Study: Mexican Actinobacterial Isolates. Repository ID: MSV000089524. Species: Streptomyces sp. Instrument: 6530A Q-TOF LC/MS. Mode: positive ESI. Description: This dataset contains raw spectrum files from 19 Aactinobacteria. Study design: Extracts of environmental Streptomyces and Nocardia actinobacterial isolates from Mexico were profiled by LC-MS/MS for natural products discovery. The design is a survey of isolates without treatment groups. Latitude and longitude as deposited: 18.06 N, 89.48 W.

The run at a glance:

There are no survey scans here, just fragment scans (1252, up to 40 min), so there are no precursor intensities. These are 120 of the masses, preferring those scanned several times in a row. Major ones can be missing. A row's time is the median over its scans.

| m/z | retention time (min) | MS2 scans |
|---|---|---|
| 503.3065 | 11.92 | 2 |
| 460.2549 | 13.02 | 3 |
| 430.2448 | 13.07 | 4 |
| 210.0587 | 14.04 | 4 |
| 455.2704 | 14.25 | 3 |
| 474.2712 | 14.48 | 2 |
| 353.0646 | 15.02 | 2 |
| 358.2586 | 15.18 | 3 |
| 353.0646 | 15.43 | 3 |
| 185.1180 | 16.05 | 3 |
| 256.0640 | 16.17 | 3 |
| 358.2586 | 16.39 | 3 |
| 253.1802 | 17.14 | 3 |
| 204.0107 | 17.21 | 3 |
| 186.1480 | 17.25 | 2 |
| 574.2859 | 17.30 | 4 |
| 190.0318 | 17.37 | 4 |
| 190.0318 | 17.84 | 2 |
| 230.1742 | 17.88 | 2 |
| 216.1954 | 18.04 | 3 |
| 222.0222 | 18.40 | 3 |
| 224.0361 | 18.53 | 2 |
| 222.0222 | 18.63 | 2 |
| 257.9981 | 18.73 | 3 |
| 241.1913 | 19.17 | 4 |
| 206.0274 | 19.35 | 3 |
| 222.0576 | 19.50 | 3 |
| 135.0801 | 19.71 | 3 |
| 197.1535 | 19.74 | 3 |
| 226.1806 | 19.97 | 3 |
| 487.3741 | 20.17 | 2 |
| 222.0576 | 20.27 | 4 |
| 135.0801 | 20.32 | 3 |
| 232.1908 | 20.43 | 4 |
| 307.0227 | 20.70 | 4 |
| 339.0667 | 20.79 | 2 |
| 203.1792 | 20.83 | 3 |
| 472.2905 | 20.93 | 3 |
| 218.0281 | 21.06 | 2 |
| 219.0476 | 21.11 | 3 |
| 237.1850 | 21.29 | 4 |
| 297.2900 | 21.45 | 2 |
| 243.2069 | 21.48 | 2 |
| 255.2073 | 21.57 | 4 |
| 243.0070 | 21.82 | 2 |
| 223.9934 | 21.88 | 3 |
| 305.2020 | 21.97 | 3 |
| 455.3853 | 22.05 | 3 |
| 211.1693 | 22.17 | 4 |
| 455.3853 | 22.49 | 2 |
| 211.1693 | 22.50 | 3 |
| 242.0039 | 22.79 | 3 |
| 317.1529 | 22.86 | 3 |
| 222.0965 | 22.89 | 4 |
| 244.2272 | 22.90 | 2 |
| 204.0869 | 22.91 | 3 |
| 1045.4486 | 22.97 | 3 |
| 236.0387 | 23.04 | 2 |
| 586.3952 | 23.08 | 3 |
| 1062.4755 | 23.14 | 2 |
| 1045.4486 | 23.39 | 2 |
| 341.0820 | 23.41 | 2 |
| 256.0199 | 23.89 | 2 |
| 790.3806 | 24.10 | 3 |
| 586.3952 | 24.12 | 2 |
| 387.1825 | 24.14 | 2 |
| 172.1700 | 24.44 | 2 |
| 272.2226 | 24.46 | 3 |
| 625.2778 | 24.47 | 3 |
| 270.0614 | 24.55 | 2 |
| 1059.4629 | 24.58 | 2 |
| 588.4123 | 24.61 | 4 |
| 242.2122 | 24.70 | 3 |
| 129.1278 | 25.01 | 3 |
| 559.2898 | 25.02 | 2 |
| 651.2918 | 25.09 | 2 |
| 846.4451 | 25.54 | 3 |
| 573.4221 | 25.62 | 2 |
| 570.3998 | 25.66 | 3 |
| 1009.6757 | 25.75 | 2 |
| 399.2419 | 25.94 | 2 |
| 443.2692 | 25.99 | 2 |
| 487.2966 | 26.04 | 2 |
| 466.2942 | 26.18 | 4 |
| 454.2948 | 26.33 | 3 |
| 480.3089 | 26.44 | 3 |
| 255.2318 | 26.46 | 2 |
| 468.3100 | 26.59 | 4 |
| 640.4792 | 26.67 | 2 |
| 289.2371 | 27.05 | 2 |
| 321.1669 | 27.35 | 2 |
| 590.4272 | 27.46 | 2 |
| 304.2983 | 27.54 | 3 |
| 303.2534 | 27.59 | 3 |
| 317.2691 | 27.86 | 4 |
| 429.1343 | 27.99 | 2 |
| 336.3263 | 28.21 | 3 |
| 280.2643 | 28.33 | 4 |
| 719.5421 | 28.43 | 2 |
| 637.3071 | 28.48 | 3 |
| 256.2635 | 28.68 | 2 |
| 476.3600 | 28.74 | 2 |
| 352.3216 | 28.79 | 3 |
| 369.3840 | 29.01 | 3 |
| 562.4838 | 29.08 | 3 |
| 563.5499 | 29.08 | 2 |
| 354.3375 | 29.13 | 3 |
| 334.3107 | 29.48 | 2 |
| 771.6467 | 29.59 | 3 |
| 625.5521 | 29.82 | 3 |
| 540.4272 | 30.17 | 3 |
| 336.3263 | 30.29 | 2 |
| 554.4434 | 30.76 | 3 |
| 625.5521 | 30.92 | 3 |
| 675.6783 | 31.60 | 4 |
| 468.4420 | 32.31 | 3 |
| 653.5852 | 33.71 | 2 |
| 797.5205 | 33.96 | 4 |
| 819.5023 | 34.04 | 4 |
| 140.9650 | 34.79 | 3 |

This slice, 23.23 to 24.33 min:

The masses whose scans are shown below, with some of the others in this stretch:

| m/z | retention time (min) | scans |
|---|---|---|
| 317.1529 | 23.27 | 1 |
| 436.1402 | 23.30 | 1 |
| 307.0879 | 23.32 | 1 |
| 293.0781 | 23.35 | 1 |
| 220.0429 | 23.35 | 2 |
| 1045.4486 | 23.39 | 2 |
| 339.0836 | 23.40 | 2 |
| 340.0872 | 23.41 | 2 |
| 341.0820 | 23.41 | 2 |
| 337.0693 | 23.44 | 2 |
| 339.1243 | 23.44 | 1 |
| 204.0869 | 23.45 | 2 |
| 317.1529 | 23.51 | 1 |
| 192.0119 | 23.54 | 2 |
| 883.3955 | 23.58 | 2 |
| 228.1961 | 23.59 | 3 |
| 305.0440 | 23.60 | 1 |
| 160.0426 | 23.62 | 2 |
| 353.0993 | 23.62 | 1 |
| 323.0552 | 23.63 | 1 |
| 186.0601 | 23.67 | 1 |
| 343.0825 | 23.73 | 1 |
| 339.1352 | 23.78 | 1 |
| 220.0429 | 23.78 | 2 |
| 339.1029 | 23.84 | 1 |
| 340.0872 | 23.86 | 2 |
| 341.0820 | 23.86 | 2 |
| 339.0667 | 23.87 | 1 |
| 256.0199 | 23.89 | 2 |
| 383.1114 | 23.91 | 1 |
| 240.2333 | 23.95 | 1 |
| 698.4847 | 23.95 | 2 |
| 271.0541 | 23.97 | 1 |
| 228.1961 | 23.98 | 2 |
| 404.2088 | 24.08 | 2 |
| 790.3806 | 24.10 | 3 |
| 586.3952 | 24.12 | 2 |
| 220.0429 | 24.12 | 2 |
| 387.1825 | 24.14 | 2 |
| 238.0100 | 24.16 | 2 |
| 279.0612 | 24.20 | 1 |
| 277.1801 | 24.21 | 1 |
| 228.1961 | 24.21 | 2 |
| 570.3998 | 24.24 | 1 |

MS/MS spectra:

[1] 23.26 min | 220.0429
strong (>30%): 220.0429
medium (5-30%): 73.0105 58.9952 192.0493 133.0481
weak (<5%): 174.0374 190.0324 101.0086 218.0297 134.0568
Ion C11H10NO2S+, likely [M+H]+ of C11H9NO2S; structure open. (p = 0.86).
Assigned peaks:
58.9952 = C2H3S+ (C9H7NO2 lost)
73.0105 = C3H5S+ (C8H5NO2 lost)
174.0374 = C10H8NS+ (CH2O2 lost)
190.0324 = C10H8NOS+ (CH2O lost)
192.0493 = C10H10NOS+ (CO lost)
220.0429 = precursor
Possible structures for C11H9NO2S [M+H]+ (probability):
0.45 Pulicatin D, Cc1sc(-c2ccccc2O)nc1C=O
0.55 something else

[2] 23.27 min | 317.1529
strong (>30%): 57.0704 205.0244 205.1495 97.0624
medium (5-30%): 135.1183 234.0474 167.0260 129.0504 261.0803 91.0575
By mass alone: 135.1183 C10H15+, 57.0704 C4H9+.

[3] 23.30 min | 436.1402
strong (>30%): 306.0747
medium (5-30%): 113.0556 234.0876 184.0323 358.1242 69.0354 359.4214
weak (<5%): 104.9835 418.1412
Ion formula probably C24H22NO7+. (p = 0.52).
Assigned peaks:
104.9835 = C2HO5+
306.0747 = C18H12NO4+ (C6H10O3 lost)
Possible structures for C24H21NO7 [M+H]+ (probability):
0.35 digitoxosyl-phenanthroviridin, Cc1cc(O)c2c3c(ncc2c1)C(=O)c1c(OC2CC(O)C(O)C(C)O2)cccc1C3=O
0.65 something else

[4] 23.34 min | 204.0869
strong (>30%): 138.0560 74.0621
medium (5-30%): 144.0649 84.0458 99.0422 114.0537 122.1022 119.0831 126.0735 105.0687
Ion C8H14NO5+, likely [M+H]+ of C8H13NO5; structure open. (p = 0.72).
Assigned peaks:
84.0458 = C4H6NO+ (C4H8O4 lost)
99.0422 = C5H7O2+ (C3H7NO3 lost)
114.0537 = C5H8NO2+ (C3H6O3 lost)
138.0560 = C7H8NO2+
144.0649 = C6H10NO3+ (C2H4O2 lost)
Possible structures for C8H15NO6 [M+H-H2O]+ (probability):
0.17 CC(=O)NC1C(O)C(O)OC(CO)C1O
0.09 N-acetylglucosamine, CC(=O)NC1C(O)OC(CO)C(O)C1O
0.04 CC(=O)NC1C(CO)OC(O)C(O)C1O (in silico)
0.70 something else

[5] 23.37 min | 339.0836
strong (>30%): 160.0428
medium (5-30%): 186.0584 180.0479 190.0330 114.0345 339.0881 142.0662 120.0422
Formula C15H18N2O3S2, ion [M+H]+. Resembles Pyochelin Methyl Ester (C1(C2SCC(C(=O)OC)N2C)CSC(c2ccccc2O)=N1) but not peak for peak; possibly an isomer. Class: Carboxylic acids and derivatives.
Assigned peaks:
160.0428 = C6H10NO2S+ (C9H9NOS lost)
180.0479 = C9H10NOS+ (C6H9NO2S lost)
186.0584 = C8H12NO2S+ (C7H7NOS lost)

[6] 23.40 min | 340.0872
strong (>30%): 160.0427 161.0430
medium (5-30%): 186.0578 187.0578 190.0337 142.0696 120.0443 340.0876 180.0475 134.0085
[M+H]+ of C15H18N2O3S2; a weak lead is Pyochelin Methyl Ester, COC(=O)C1CSC(C2CSC(c3ccccc3O)=N2)N1C or something close to it. The selected precursor is its M+1 isotope peak. (p = 0.56)

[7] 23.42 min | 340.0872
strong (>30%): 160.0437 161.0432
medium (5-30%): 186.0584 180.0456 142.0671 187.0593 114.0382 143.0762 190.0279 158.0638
[M+H]+ of C15H18N2O3S2; a weak lead is Pyochelin Methyl Ester, COC(=O)C1CSC(C2CSC(c3ccccc3O)=N2)N1C or something close to it. The selected precursor is its M+1 isotope peak. (p = 0.57)

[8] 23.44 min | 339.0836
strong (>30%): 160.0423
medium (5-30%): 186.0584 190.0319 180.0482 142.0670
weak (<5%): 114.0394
Level 3: C15H18N2O3S2 | [M+H]+ | Pyochelin Methyl Ester or isomer | COC(=O)C1CSC(C2CSC(c3ccccc3O)=N2)N1C. Class: Carboxylic acids and derivatives.
Assigned peaks:
160.0423 = C6H10NO2S+ (C9H9NOS lost)
180.0482 = C9H10NOS+ (C6H9NO2S lost)
186.0584 = C8H12NO2S+ (C7H7NOS lost)
190.0319 = C10H8NOS+ (C5H11NO2S lost)

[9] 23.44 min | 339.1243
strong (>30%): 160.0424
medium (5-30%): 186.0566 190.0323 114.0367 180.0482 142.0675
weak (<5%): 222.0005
Tentative formulas, best first: C12H23N2O7S+ 0.10.

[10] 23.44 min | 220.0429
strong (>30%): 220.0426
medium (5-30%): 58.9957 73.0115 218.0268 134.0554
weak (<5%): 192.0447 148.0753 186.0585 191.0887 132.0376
Ion formula probably C11H10NO2S+. (p = 0.53).
Assigned peaks:
58.9957 = C2H3S+ (C9H7NO2 lost)
73.0115 = C3H5S+ (C8H5NO2 lost)
148.0753 = C9H10NO+ (C2OS lost)
220.0426 = precursor
Possible structures for C11H9NO2S [M+H]+ (probability):
0.45 Pulicatin D, Cc1sc(-c2ccccc2O)nc1C=O
0.55 something else

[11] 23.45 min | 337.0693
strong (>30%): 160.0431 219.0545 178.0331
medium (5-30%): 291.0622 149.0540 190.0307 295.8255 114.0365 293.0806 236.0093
Tentative formulas, best first: C11H17N2O8S+ 0.20. Losses from the precursor: CO2 to 293.0806, CH2O2 to 291.0622.

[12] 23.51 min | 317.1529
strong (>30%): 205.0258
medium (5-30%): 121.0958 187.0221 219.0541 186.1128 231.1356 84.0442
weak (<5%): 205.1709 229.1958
Tentative formulas, best first: C14H25N2O4S+ 0.08.

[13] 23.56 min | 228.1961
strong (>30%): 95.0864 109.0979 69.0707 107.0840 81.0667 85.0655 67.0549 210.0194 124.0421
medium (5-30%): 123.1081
Composition C13H26NO2+; not identified further. (p = 1.00).
Assigned peaks:
67.0549 = C5H7+ (C8H19NO2 lost)
69.0707 = C5H9+ (C8H17NO2 lost)
85.0655 = C5H9O+ (C8H17NO lost)
95.0864 = C7H11+ (C6H15NO2 lost)
107.0840 = C8H11+

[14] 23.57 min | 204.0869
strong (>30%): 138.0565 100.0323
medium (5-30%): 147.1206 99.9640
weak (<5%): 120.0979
Ion formula probably C8H14NO5+. (p = 0.60).
Assigned peaks:
138.0565 = C7H8NO2+

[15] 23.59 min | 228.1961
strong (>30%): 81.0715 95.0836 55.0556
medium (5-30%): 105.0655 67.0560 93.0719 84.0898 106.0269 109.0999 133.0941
Composition C13H26NO2+; not identified further. A better scan would help confirm this. (p = 0.98).
Assigned peaks:
55.0556 = C4H7+ (C9H19NO2 lost)
81.0715 = C6H9+ (C7H17NO2 lost)
95.0836 = C7H11+ (C6H15NO2 lost)
109.0999 = C8H13+ (C5H13NO2 lost)

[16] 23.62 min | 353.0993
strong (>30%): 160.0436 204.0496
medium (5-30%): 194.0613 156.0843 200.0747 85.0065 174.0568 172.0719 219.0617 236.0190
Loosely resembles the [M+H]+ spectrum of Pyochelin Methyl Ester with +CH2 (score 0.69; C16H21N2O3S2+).

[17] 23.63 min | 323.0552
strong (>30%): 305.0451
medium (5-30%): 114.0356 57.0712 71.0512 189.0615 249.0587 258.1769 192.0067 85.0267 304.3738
Tentative formulas, best first: C10H15N2O8S+ 0.35. Losses from the precursor: H2O to 305.0451. By mass alone: 57.0712 C4H9+.

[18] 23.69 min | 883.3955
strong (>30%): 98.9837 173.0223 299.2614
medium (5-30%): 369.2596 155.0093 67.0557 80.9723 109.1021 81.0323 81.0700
By mass alone: 109.1021 C8H13+, 67.0557 C5H7+.

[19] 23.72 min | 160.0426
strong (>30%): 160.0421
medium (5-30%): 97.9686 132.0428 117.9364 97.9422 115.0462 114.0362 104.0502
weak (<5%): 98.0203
Ion formula probably C6H10NO2S+.

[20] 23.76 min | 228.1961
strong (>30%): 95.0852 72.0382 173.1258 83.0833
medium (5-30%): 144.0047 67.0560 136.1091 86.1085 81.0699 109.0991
Composition C13H26NO2+; not identified further. Some main peaks are unassigned, so the spectrum may be mixed.

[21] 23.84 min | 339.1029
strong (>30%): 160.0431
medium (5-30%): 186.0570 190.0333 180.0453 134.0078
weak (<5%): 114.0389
Tentative formulas, best first: C15H19N2O5S+ 0.14.

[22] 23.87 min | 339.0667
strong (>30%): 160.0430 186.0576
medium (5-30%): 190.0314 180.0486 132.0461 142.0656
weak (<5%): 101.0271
Tentative formulas, best first: C14H15N2O6S+ 0.16.

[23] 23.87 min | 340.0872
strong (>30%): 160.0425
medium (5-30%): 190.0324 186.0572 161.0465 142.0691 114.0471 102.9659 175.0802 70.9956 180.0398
Tentative formulas, best first: C15H18NO6S+ 0.11.

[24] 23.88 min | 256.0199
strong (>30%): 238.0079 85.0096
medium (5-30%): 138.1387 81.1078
Ion formula probably C11H11ClNO2S+. (p = 0.50).
Assigned peaks:
85.0096 = C4H5S+ (C7H6ClNO2 lost)
238.0079 = C11H9ClNOS+ (H2O lost)

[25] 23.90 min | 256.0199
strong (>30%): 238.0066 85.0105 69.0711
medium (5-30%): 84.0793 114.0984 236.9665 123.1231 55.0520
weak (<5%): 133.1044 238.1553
Tentative formulas, best first: C11H11ClNO2S+ 0.79. If right, neutral C11H10ClNO2S, [M+H]+. If C11H11ClNO2S+: assigned product ions: 238.0066 C11H9ClNOS+, 85.0105 C4H5S+, 69.0711 C5H9+. Losses from the precursor: H2O to 238.0066.

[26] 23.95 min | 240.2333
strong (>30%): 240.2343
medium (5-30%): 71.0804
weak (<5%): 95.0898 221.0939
Ion formula probably C15H30NO+. A better scan would help confirm this.

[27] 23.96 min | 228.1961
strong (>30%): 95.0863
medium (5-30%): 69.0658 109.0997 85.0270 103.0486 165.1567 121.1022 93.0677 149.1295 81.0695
Composition C13H26NO2+; not identified further. (p = 0.99).
Assigned peaks:
81.0695 = C6H9+ (C7H17NO2 lost)
85.0270 = C4H5O2+ (C9H21N lost)
95.0863 = C7H11+ (C6H15NO2 lost)
109.0997 = C8H13+ (C5H13NO2 lost)
121.1022 = C9H13+

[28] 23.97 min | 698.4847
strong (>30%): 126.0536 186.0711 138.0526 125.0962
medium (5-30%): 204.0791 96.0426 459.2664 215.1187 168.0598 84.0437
Ion formula probably C38H68NO10+. (p = 0.64).
Assigned peaks:
84.0437 = C4H6NO+
96.0426 = C5H6NO+
125.0962 = C8H13O+
126.0536 = C6H8NO2+
204.0791 = C15H10N+

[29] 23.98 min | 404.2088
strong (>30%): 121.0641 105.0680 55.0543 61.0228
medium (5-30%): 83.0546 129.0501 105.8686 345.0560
Ion formula probably C22H30NO6+. Another ion of the same compound would help confirm this. (p = 0.71).
Assigned peaks:
55.0543 = C4H7+
105.0680 = C8H9+
121.0641 = C8H9O+

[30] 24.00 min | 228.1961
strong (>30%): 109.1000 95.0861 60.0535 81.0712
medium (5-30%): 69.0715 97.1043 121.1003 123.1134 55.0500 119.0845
Composition C13H26NO2+; not identified further. (p = 1.00).
Assigned peaks:
69.0715 = C5H9+ (C8H17NO2 lost)
81.0712 = C6H9+ (C7H17NO2 lost)
95.0861 = C7H11+ (C6H15NO2 lost)
109.1000 = C8H13+ (C5H13NO2 lost)
119.0845 = C9H11+
121.1003 = C9H13+

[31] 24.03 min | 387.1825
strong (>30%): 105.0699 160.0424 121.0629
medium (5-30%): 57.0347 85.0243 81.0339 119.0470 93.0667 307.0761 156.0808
Ion C22H27O6+, likely [M+H]+ of C22H26O6; structure open. (p = 0.79).
Assigned peaks:
57.0347 = C3H5O+
81.0339 = C5H5O+
105.0699 = C8H9+
121.0629 = C8H9O+
Possible structures for C22H26O6 [M+H]+ (probability):
0.46 Cc1ccc(C2OC3COC(c4ccc(C)cc4)OC3C(C(O)CO)O2)cc1
0.07 Cc1ccc(C2OCC(C(O)C(O)C3COC(c4ccc(C)cc4)O3)O2)cc1
0.05 Cc1ccc(C2OC3COC(c4ccccc4C)OC3C(C(O)CO)O2)cc1
0.05 Cc1cccc(C2OC3COC(c4cccc(C)c4)OC3C(C(O)CO)O2)c1
0.04 Cc1ccccc1C1OC2COC(c3ccccc3C)OC2C(C(O)CO)O1
0.33 something else

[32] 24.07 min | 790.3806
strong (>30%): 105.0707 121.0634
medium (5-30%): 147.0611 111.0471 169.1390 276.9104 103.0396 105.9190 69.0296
Comes out with scan 31, and the two masses fit one molecule, C22H26O6, as [M+H]+ there and [2M+NH4]+ here. That would make the ion C44H56NO12+.
Assigned peaks:
103.0396 = C4H7O3+
105.0707 = C8H9+
121.0634 = C8H9O+

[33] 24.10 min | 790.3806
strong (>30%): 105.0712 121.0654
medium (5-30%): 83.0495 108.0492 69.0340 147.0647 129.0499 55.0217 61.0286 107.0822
Comes out with scan 31, and together they fit one molecule, C22H26O6, as [M+H]+ there and [2M+NH4]+ here. The ion is then C44H56NO12+.
Assigned peaks:
61.0286 = C2H5O2+
69.0340 = C4H5O+
83.0495 = C5H7O+
105.0712 = C8H9+
121.0654 = C8H9O+
147.0647 = C6H11O4+

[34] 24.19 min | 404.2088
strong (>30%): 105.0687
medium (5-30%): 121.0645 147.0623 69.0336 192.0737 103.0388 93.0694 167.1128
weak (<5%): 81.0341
Appears at about the same time as scan 31, and together they fit one molecule, C22H26O6, as [M+H]+ there and [M+NH4]+ here. The ion is then C22H30NO6+.
Assigned peaks:
69.0336 = C4H5O+
81.0341 = C5H5O+
93.0694 = C7H9+
103.0388 = C4H7O3+
105.0687 = C8H9+
121.0645 = C8H9O+
Possible structures for C22H26O6 [M+NH4]+ (probability):
0.44 Cc1ccc(C2OC3COC(c4ccc(C)cc4)OC3C(C(O)CO)O2)cc1
0.09 Cc1ccc(C2OCC(C(O)C(O)C3COC(c4ccc(C)cc4)O3)O2)cc1
0.04 Cc1ccccc1C1OC2COC(c3ccccc3C)OC2C(C(O)CO)O1
0.03 Cc1ccc(C2OCC(C3OC(c4ccc(C)cc4)OC3C(O)CO)O2)cc1
0.40 something else

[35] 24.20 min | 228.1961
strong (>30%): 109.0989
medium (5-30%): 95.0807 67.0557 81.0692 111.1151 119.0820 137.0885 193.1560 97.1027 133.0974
Composition C13H26NO2+; not identified further. A better scan would help confirm this. Some main peaks are unassigned, so the spectrum may be mixed.

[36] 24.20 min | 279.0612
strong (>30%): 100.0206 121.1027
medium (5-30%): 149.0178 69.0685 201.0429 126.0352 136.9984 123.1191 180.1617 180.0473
Tentative formulas, best first: C10H13F2N2O3S+ 0.12. By mass alone: 121.1027 C9H13+, 69.0685 C5H9+.

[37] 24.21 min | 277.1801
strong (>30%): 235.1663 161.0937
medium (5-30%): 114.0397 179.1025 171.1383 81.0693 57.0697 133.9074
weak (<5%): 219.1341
Ion formula probably C15H26NaO3+. Another ion of the same compound would help confirm this. (p = 0.72).
Assigned peaks:
57.0697 = C4H9+
81.0693 = C6H9+ (C9H17NaO3 lost)
161.0937 = C9H14NaO+ (C6H12O2 lost)
171.1383 = C10H19O2+ (C5H7NaO lost)
179.1025 = C9H16NaO2+ (C6H10O lost)
219.1341 = C12H20NaO2+ (C3H6O lost)
235.1663 = C13H24NaO2+ (C2H2O lost)

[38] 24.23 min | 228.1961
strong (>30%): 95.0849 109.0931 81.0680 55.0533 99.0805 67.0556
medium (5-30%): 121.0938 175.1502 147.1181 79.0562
Composition C13H26NO2+; not identified further. (p = 0.98).
Assigned peaks:
55.0533 = C4H7+ (C9H19NO2 lost)
67.0556 = C5H7+ (C8H19NO2 lost)
81.0680 = C6H9+ (C7H17NO2 lost)
95.0849 = C7H11+ (C6H15NO2 lost)
99.0805 = C6H11O+ (C7H15NO lost)
147.1181 = C11H15+

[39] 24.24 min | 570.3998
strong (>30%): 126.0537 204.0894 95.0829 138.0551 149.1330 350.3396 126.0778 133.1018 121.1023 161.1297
By mass alone: 149.1330 C11H17+, 121.1023 C9H13+.

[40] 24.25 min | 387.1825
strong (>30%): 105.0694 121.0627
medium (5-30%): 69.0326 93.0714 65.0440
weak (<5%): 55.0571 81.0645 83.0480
Ion C22H27O6+, likely [M+H]+ of C22H26O6; structure open. (p = 0.71).
Assigned peaks:
69.0326 = C4H5O+
83.0480 = C5H7O+
93.0714 = C7H9+
105.0694 = C8H9+
Possible structures for C22H26O6 [M+H]+ (probability):
0.34 Cc1ccc(C2OC3COC(c4ccc(C)cc4)OC3C(C(O)CO)O2)cc1
0.11 Cc1ccccc1C1(C)OC2COC(c3ccccc3)OC2C(C(O)CO)O1
0.06 Cc1ccc(C2OCC(C(O)C(O)C3COC(c4ccc(C)cc4)O3)O2)cc1
0.05 CC1(c2ccccc2)OC2COC(C)(c3ccccc3)OC2C(C(O)CO)O1
0.04 Cc1ccc(C2OCC(C3OC(c4ccc(C)cc4)OC3C(O)CO)O2)cc1
0.40 something else

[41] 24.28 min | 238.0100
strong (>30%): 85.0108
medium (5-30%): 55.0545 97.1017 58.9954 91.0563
By mass alone: 55.0545 C4H7+.

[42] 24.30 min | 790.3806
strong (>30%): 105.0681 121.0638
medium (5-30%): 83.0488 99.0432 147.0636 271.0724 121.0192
This mass peaks at the same time as that of scan 31, and together they fit one molecule, C22H26O6, as [M+H]+ there and [2M+NH4]+ here. The ion is then C44H56NO12+.
Assigned peaks:
83.0488 = C5H7O+
99.0432 = C5H7O2+
105.0681 = C8H9+
121.0638 = C8H9O+
147.0636 = C6H11O4+
271.0724 = C19H11O2+

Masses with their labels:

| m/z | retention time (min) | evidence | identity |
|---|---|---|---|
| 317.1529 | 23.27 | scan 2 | no label |
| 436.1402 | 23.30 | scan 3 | tentatively C24H22NO7+ |
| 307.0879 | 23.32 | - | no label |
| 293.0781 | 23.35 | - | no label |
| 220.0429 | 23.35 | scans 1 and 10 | probably C11H9NO2S [M+H]+ |
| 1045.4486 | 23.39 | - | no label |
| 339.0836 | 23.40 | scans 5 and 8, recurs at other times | tentatively Pyochelin Methyl Ester or an isomer, C15H18N2O3S2 [M+H]+ (perhaps background, or a peak's tail) |
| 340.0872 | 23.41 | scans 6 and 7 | perhaps an isotope peak of C15H19N2O3S2+ |
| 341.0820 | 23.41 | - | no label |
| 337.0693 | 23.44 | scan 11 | no label |
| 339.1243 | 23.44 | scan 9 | no label |
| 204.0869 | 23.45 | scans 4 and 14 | probably C8H13NO5 [M+H]+ |
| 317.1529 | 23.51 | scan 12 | no label |
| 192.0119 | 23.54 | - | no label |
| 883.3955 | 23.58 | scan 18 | no label |
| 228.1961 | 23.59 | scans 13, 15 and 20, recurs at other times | C13H26NO2+ (perhaps background, or a peak's tail) |
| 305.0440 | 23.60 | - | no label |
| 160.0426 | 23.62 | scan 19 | tentatively C6H10NO2S+ |
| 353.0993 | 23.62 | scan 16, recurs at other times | no label (perhaps background, or a peak's tail) |
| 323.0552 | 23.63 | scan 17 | no label |
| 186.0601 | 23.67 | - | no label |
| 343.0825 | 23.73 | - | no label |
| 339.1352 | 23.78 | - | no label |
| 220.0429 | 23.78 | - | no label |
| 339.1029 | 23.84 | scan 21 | no label |
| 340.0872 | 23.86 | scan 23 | no label |
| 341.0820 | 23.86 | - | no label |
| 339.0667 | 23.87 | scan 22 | no label |
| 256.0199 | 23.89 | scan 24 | tentatively C11H11ClNO2S+ |
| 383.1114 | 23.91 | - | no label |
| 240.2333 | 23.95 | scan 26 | tentatively C15H30NO+ |
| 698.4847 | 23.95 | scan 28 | tentatively C38H68NO10+ |
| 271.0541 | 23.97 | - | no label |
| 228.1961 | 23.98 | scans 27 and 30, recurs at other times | C13H26NO2+ (perhaps background, or a peak's tail) |
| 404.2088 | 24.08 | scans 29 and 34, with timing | probably [M+NH4]+ of the molecule that gives 387.1825 (C22H26O6) |
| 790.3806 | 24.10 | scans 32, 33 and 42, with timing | probably [2M+NH4]+ of the molecule that gives 387.1825 (C22H26O6) |
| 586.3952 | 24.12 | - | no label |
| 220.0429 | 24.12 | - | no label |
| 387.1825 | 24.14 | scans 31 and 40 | probably C22H26O6 [M+H]+ |
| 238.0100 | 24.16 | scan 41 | no label |
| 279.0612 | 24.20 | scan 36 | no label |
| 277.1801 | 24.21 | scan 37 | tentatively C15H26NaO3+ |
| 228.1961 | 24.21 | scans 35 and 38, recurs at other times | probably C13H26NO2+ (the spectrum may be mixed) (perhaps background, or a peak's tail) |
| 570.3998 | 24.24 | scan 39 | no label |

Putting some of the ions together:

- At 24.14 min, 3 masses probably come from one molecule, C22H26O6: 387.1825 [M+H]+, 404.2088 [M+NH4]+ and 790.3806 [2M+NH4]+.